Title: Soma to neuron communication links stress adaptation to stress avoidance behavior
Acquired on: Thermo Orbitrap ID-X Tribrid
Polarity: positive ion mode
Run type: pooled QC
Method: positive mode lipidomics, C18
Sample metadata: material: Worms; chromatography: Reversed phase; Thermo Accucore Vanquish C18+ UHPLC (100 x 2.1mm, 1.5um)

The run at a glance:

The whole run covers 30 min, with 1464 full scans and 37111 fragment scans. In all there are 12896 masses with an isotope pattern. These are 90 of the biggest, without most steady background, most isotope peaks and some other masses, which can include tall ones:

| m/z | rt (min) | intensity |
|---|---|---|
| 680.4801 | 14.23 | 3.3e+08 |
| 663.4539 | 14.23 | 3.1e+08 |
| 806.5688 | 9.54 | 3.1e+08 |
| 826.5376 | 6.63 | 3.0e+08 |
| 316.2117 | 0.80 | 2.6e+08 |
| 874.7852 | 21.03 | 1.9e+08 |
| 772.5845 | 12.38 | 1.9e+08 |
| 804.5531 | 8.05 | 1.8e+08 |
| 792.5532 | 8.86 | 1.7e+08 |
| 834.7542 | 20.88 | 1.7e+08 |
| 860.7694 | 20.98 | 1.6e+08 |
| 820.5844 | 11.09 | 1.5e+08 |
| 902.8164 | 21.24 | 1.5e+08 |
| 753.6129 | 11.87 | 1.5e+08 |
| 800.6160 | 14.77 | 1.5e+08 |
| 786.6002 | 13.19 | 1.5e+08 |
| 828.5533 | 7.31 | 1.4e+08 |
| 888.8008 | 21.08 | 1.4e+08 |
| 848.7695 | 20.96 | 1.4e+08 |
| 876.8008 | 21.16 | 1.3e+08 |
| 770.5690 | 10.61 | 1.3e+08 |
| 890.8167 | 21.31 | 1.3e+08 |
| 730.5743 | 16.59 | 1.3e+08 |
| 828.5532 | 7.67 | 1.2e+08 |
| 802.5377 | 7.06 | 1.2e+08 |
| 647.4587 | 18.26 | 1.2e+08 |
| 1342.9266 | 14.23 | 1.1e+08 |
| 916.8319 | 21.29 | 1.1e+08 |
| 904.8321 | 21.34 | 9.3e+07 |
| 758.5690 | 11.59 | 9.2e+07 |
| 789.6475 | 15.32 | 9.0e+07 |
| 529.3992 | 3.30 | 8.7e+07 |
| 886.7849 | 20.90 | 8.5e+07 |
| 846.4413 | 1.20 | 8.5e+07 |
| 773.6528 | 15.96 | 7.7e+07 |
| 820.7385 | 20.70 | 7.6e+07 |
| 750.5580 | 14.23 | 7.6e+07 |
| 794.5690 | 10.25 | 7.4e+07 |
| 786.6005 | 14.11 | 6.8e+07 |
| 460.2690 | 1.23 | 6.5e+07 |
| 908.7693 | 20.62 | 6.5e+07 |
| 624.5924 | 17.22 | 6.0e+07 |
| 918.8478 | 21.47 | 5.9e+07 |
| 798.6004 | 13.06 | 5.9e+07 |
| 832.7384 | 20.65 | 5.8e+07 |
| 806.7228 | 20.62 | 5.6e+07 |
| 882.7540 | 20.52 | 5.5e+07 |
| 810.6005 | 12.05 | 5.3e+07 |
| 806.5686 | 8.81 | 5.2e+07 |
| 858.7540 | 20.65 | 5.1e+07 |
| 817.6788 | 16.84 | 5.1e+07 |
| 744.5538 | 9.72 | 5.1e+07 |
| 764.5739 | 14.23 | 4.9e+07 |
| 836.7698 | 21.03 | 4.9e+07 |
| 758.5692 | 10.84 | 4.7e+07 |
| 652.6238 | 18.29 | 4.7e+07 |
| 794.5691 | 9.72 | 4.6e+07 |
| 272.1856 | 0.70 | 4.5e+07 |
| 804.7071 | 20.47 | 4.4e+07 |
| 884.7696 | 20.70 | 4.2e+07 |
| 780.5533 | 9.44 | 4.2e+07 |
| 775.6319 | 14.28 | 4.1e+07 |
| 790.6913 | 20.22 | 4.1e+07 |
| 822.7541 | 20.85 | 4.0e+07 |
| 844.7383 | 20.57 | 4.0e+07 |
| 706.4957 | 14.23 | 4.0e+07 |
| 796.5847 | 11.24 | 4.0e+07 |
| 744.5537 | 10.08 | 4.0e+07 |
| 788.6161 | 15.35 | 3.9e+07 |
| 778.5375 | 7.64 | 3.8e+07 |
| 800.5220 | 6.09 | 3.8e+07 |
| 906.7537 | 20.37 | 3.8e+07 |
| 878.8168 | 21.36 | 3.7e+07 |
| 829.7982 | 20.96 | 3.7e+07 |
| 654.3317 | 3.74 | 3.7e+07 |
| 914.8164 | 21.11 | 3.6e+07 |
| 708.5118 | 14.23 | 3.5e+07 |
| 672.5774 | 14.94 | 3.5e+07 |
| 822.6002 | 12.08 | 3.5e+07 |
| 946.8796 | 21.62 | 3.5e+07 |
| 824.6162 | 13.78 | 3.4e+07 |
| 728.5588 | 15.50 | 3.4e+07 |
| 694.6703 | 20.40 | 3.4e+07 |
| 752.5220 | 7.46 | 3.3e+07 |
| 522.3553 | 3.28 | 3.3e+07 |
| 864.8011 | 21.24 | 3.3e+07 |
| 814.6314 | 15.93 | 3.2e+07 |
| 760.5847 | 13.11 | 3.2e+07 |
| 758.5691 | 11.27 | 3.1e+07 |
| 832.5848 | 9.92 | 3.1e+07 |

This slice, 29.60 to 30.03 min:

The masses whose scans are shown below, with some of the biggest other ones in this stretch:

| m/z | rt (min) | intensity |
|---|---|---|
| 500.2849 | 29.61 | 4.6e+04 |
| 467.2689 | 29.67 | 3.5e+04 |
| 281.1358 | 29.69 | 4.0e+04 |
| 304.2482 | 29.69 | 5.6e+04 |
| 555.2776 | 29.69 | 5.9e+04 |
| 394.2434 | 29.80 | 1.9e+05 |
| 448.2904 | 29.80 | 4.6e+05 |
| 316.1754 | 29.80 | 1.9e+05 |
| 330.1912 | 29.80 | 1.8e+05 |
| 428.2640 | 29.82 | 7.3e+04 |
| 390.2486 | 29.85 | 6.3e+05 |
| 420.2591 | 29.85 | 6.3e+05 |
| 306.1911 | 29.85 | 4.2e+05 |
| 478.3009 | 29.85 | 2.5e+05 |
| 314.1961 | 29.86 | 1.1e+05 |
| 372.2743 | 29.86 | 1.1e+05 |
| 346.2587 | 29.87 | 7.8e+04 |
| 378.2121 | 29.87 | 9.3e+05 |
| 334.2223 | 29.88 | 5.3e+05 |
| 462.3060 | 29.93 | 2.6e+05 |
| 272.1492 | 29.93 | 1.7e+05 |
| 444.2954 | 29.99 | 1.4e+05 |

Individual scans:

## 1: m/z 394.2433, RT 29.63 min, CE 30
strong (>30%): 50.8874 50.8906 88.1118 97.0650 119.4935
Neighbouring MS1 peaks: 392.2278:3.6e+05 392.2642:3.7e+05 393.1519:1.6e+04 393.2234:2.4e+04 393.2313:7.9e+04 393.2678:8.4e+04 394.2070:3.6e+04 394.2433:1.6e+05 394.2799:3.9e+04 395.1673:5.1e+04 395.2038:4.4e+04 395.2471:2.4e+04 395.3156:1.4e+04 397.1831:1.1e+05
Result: Best ion formula, uncertain: C18H36NO8+. Another ion of the same compound would help confirm this. Much of the strong signal is not assigned to this ion.

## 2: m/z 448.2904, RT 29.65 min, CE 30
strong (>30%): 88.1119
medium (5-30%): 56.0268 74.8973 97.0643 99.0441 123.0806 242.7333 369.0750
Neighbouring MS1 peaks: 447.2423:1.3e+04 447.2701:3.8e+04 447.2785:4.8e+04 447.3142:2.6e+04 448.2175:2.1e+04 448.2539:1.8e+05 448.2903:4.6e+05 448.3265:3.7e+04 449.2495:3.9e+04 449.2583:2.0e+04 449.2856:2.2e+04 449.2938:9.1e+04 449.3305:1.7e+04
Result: Best ion formula, uncertain: C22H42NO8+. Estimated probability 0.51.
Peaks: 88.1119 = C5H14N+ | 97.0643 = C6H9O+ | 99.0441 = C5H7O2+ | 123.0806 = C8H11O+

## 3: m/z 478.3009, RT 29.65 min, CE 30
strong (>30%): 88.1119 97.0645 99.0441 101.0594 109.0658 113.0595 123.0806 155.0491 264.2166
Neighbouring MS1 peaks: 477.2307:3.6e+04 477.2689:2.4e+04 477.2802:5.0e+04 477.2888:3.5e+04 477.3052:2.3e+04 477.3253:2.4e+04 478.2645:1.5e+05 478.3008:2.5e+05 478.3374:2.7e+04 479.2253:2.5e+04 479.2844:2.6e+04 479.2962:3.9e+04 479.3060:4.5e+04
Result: Level 4: C23H44NO9+.
Peaks: 97.0645 = C6H9O+ | 99.0441 = C5H7O2+ | 101.0594 = C5H9O2+ | 113.0595 = C6H9O2+ | 123.0806 = C8H11O+ | 155.0491 = C11H7O+ | 264.2166 = C13H30NO4+

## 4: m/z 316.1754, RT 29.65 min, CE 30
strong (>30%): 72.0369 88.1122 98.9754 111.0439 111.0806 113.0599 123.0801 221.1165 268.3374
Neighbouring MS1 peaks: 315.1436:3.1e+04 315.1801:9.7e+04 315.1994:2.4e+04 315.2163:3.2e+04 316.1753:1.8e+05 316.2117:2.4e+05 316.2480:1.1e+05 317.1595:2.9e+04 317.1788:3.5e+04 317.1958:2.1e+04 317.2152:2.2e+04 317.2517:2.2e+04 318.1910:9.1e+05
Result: Best ion formula, uncertain: C15H26NO6+. This scan alone may not settle the call. Estimated probability 0.90. The spectrum may be mixed.
Peaks: 88.1122 = C5H14N+ | 111.0439 = C6H7O2+ | 111.0806 = C7H11O+ | 113.0599 = C6H9O2+ | 123.0801 = C8H11O+ (C7H15NO5 lost) | 221.1165 = C13H17O3+

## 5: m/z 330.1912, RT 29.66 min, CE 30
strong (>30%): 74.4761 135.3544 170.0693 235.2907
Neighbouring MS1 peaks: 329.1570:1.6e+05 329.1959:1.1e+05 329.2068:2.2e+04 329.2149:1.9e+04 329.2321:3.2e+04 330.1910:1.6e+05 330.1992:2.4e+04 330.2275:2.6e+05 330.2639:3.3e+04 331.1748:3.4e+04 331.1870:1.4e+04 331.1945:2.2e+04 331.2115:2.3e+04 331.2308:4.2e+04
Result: Best ion formula, uncertain: C16H28NO6+. This scan alone may not settle the call. Much of the strong signal is not assigned to this ion. The spectrum may be mixed.

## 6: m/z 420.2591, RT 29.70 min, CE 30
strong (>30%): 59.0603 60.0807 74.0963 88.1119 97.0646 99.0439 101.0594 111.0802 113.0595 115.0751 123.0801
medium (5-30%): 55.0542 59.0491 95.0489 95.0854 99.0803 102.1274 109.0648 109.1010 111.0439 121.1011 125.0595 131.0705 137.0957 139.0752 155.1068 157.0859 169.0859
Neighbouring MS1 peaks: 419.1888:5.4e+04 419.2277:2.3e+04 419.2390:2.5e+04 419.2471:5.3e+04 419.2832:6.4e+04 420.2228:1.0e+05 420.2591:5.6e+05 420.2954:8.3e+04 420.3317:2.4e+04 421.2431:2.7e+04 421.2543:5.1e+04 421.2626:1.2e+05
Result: Best ion formula, uncertain: C20H38NO8+. Estimated probability 0.88.
Peaks: 55.0542 = C4H7+ | 59.0491 = C3H7O+ | 95.0489 = C6H7O+ | 95.0854 = C7H11+ | 97.0646 = C6H9O+ | 99.0439 = C5H7O2+ | 99.0803 = C6H11O+ | 101.0594 = C5H9O2+ | 109.0648 = C7H9O+ | 109.1010 = C8H13+ | 111.0439 = C6H7O2+ | 111.0802 = C7H11O+ | 113.0595 = C6H9O2+ | 115.0751 = C6H11O2+ | 121.1011 = C9H13+ | 123.0801 = C8H11O+ | 125.0595 = C7H9O2+ | 131.0705 = C6H11O3+ | 137.0957 = C9H13O+ | 139.0752 = C8H11O2+ | 155.1068 = C9H15O2+ | 157.0859 = C8H13O3+ | 169.0859 = C9H13O3+

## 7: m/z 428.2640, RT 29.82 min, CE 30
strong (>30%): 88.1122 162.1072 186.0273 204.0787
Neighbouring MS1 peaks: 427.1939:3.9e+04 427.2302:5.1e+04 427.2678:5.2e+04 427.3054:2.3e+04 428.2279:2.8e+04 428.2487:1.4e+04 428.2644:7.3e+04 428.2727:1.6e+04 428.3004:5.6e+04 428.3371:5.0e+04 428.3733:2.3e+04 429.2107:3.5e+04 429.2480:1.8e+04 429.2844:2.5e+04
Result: Best ion formula, uncertain: C22H38NO7+. Another ion of the same compound would help confirm this. Estimated probability 0.73. The spectrum may be mixed.
Peaks: 88.1122 = C5H14N+ | 204.0787 = C12H12O3+•

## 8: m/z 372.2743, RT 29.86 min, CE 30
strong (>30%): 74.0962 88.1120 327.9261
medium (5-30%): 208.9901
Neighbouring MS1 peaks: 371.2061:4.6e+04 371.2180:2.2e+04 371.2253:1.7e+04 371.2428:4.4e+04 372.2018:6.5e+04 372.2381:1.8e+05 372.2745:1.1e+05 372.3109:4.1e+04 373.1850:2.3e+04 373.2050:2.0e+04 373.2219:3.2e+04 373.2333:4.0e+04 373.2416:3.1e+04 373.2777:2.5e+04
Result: Ion formula C20H38NO5+; adduct and structure open. Estimated probability 0.97.

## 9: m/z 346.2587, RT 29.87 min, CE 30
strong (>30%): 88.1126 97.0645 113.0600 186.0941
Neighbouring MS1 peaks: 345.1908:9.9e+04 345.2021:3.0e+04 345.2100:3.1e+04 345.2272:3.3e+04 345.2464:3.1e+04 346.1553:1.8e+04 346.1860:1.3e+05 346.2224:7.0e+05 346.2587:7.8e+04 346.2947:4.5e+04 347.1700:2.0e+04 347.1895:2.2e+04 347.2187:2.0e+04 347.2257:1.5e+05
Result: Ion formula C18H36NO5+; adduct and structure open. Estimated probability 0.93.
Peaks: 88.1126 = C5H14N+ | 97.0645 = C6H9O+ | 113.0600 = C6H9O2+

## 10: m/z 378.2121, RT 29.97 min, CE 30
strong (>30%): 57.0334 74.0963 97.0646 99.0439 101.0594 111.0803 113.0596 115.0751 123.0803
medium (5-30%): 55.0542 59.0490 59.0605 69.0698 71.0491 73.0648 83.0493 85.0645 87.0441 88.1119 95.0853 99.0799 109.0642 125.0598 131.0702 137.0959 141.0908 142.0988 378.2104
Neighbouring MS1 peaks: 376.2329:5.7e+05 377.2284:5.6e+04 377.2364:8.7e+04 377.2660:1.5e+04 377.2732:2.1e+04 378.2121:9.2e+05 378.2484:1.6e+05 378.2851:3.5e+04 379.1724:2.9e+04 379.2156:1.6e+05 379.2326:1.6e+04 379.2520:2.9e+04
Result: Ion formula C17H32NO8+; adduct and structure open. This scan alone may not settle the call. Estimated probability 0.91.
Peaks: 55.0542 = C4H7+ | 57.0334 = C3H5O+ | 59.0490 = C3H7O+ | 69.0698 = C5H9+ | 71.0491 = C4H7O+ | 73.0648 = C4H9O+ | 83.0493 = C5H7O+ | 85.0645 = C5H9O+ | 87.0441 = C4H7O2+ | 95.0853 = C7H11+ | 97.0646 = C6H9O+ | 99.0439 = C5H7O2+ | 99.0799 = C6H11O+ | 101.0594 = C5H9O2+ | 109.0642 = C7H9O+ | 111.0803 = C7H11O+ | 113.0596 = C6H9O2+ | 115.0751 = C6H11O2+ | 123.0803 = C8H11O+ | 125.0598 = C7H9O2+ | 131.0702 = C6H11O3+ | 137.0959 = C9H13O+ | 141.0908 = C8H13O2+ | 378.2104 = C17H32NO8+ (precursor)

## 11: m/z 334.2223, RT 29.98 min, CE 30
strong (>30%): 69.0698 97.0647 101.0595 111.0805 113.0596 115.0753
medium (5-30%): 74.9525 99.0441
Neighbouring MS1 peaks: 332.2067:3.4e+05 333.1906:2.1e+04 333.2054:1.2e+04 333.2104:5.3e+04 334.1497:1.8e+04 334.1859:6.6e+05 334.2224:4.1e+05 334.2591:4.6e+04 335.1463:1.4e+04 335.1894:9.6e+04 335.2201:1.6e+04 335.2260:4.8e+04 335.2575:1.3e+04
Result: Ion C16H32NO6+, likely [M+NH4]+ of C16H28O6; structure open. Estimated probability 0.74. The spectrum may be mixed.
Peaks: 69.0698 = C5H9+ | 97.0647 = C6H9O+ | 99.0441 = C5H7O2+ | 101.0595 = C5H9O2+ | 111.0805 = C7H11O+ | 113.0596 = C6H9O2+ | 115.0753 = C6H11O2+

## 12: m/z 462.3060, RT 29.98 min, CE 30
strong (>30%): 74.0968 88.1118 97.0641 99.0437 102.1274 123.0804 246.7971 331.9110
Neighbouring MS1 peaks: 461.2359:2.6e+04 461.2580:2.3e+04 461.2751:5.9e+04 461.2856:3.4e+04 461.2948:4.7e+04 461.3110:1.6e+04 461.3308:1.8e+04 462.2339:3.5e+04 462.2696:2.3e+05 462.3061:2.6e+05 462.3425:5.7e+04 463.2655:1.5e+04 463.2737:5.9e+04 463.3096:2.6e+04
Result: Best ion formula, uncertain: C23H44NO8+. Another ion of the same compound would help confirm this. Estimated probability 0.74. The spectrum may be mixed.
Peaks: 74.0968 = C4H12N+ | 88.1118 = C5H14N+ | 97.0641 = C6H9O+ | 99.0437 = C5H7O2+ | 102.1274 = C6H16N+ | 123.0804 = C8H11O+

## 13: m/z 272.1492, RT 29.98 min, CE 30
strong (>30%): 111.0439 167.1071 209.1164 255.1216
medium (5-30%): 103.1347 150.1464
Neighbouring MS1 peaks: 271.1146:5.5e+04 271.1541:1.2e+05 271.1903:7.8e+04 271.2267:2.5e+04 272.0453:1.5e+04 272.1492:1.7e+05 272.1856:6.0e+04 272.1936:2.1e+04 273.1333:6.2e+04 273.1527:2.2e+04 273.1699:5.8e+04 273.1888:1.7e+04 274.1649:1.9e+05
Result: Best ion formula, uncertain: C13H22NO5+. Estimated probability 0.83.
Peaks: 111.0439 = C6H7O2+ (C7H15NO3 lost) | 167.1071 = C10H15O2+ (C3H7NO3 lost) | 209.1164 = C12H17O3+ (CH5NO2 lost) | 255.1216 = C13H19O5+ (NH3 lost)

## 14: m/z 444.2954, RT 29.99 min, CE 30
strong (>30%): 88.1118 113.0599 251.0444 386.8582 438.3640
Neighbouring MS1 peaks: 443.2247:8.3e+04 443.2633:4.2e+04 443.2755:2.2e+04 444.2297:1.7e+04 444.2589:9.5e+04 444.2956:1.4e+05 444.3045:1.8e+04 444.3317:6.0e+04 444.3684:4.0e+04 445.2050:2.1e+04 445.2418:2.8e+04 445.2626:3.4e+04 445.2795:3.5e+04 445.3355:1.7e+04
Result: Best ion formula, uncertain: C23H42NO7+. This scan alone may not settle the call. Much of the strong signal is not assigned to this ion. The spectrum may be mixed.

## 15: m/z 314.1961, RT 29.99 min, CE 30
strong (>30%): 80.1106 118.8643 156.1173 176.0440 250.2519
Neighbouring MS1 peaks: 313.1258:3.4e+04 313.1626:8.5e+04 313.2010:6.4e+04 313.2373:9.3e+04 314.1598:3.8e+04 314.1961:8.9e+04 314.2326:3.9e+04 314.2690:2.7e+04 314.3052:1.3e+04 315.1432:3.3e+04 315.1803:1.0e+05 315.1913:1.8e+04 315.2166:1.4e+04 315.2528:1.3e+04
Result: Best ion formula, uncertain: C16H28NO5+. Another ion of the same compound would help confirm this. Much of the strong signal is not assigned to this ion. The spectrum may be mixed.

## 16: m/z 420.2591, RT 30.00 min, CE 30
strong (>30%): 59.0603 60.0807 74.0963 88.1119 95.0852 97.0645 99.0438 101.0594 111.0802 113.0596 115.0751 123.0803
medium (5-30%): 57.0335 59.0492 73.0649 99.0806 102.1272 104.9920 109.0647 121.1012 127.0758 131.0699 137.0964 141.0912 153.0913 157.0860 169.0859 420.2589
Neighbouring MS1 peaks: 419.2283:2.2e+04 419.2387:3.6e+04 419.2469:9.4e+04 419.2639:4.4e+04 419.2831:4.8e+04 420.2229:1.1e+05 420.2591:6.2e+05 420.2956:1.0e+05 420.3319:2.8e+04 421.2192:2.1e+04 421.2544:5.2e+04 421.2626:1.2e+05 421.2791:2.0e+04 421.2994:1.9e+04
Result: Best ion formula, uncertain: C20H38NO8+. Estimated probability 0.88.
Peaks: 57.0335 = C3H5O+ | 59.0492 = C3H7O+ | 73.0649 = C4H9O+ | 95.0852 = C7H11+ | 97.0645 = C6H9O+ | 99.0438 = C5H7O2+ | 99.0806 = C6H11O+ | 101.0594 = C5H9O2+ | 109.0647 = C7H9O+ | 111.0802 = C7H11O+ | 113.0596 = C6H9O2+ | 115.0751 = C6H11O2+ | 121.1012 = C9H13+ | 123.0803 = C8H11O+ | 127.0758 = C7H11O2+ | 131.0699 = C6H11O3+ | 137.0964 = C9H13O+ | 141.0912 = C8H13O2+ | 153.0913 = C9H13O2+ | 157.0860 = C8H13O3+ | 169.0859 = C9H13O3+ | 420.2589 = C20H38NO8+ (precursor)

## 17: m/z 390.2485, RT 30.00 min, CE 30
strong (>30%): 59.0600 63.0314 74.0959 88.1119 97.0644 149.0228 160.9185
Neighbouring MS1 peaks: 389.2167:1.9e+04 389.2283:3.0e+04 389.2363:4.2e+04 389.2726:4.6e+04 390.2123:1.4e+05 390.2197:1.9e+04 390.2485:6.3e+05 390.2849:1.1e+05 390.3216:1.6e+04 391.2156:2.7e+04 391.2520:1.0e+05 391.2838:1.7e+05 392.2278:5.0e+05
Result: Best ion formula, uncertain: C19H36NO7+. This scan alone may not settle the call. Estimated probability 0.83.
Peaks: 74.0959 = C4H12N+ | 88.1119 = C5H14N+ | 97.0644 = C6H9O+ | 149.0228 = C8H5O3+

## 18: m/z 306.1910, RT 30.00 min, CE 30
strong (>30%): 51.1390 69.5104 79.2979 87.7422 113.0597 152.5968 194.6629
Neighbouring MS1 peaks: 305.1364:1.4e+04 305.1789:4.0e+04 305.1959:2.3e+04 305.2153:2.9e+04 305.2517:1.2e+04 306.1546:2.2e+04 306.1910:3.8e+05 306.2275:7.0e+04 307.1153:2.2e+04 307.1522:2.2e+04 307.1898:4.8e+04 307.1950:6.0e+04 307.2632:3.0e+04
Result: Best ion formula, uncertain: C14H28NO6+. This scan alone may not settle the call. Much of the strong signal is not assigned to this ion.

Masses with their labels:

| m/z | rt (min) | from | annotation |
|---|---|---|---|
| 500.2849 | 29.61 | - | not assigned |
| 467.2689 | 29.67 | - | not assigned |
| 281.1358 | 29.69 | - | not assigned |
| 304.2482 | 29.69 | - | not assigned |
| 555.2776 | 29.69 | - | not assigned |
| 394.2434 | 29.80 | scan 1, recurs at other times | tentatively C18H36NO8+ (the spectrum may be mixed) (perhaps background, or a peak's tail) |
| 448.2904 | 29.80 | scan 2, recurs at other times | tentatively C22H42NO8+ (perhaps background, or a peak's tail) |
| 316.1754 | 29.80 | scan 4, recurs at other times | tentatively C15H26NO6+ (the spectrum may be mixed) (perhaps background, or a peak's tail) |
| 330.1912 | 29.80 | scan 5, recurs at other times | tentatively C16H28NO6+ (the spectrum may be mixed) (perhaps background, or a peak's tail) |
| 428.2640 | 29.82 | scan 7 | tentatively C22H38NO7+ (the spectrum may be mixed) |
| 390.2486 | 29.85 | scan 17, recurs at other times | tentatively C19H36NO7+ (perhaps background, or a peak's tail) |
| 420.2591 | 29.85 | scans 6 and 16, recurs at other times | tentatively C20H38NO8+ (perhaps background, or a peak's tail) |
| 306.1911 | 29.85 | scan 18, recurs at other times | tentatively C14H28NO6+ (the spectrum may be mixed) (perhaps background, or a peak's tail) |
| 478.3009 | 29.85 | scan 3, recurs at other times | C23H44NO9+ (perhaps background, or a peak's tail) |
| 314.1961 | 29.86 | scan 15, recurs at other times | tentatively C16H28NO5+ (the spectrum may be mixed) (perhaps background, or a peak's tail) |
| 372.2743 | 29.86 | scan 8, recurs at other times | C20H38NO5+ (perhaps background, or a peak's tail) |
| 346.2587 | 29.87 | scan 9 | C18H36NO5+ |
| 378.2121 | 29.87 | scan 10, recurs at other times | probably C17H32NO8+ (perhaps background, or a peak's tail) |
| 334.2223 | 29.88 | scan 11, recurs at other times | probably C16H28O6 [M+NH4]+ (the spectrum may be mixed) (perhaps background, or a peak's tail) |
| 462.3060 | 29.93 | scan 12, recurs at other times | tentatively C23H44NO8+ (the spectrum may be mixed) (perhaps background, or a peak's tail) |
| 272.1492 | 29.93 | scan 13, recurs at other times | tentatively C13H22NO5+ (perhaps background, or a peak's tail) |
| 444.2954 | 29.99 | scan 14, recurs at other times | tentatively C23H42NO7+ (the spectrum may be mixed) (perhaps background, or a peak's tail) |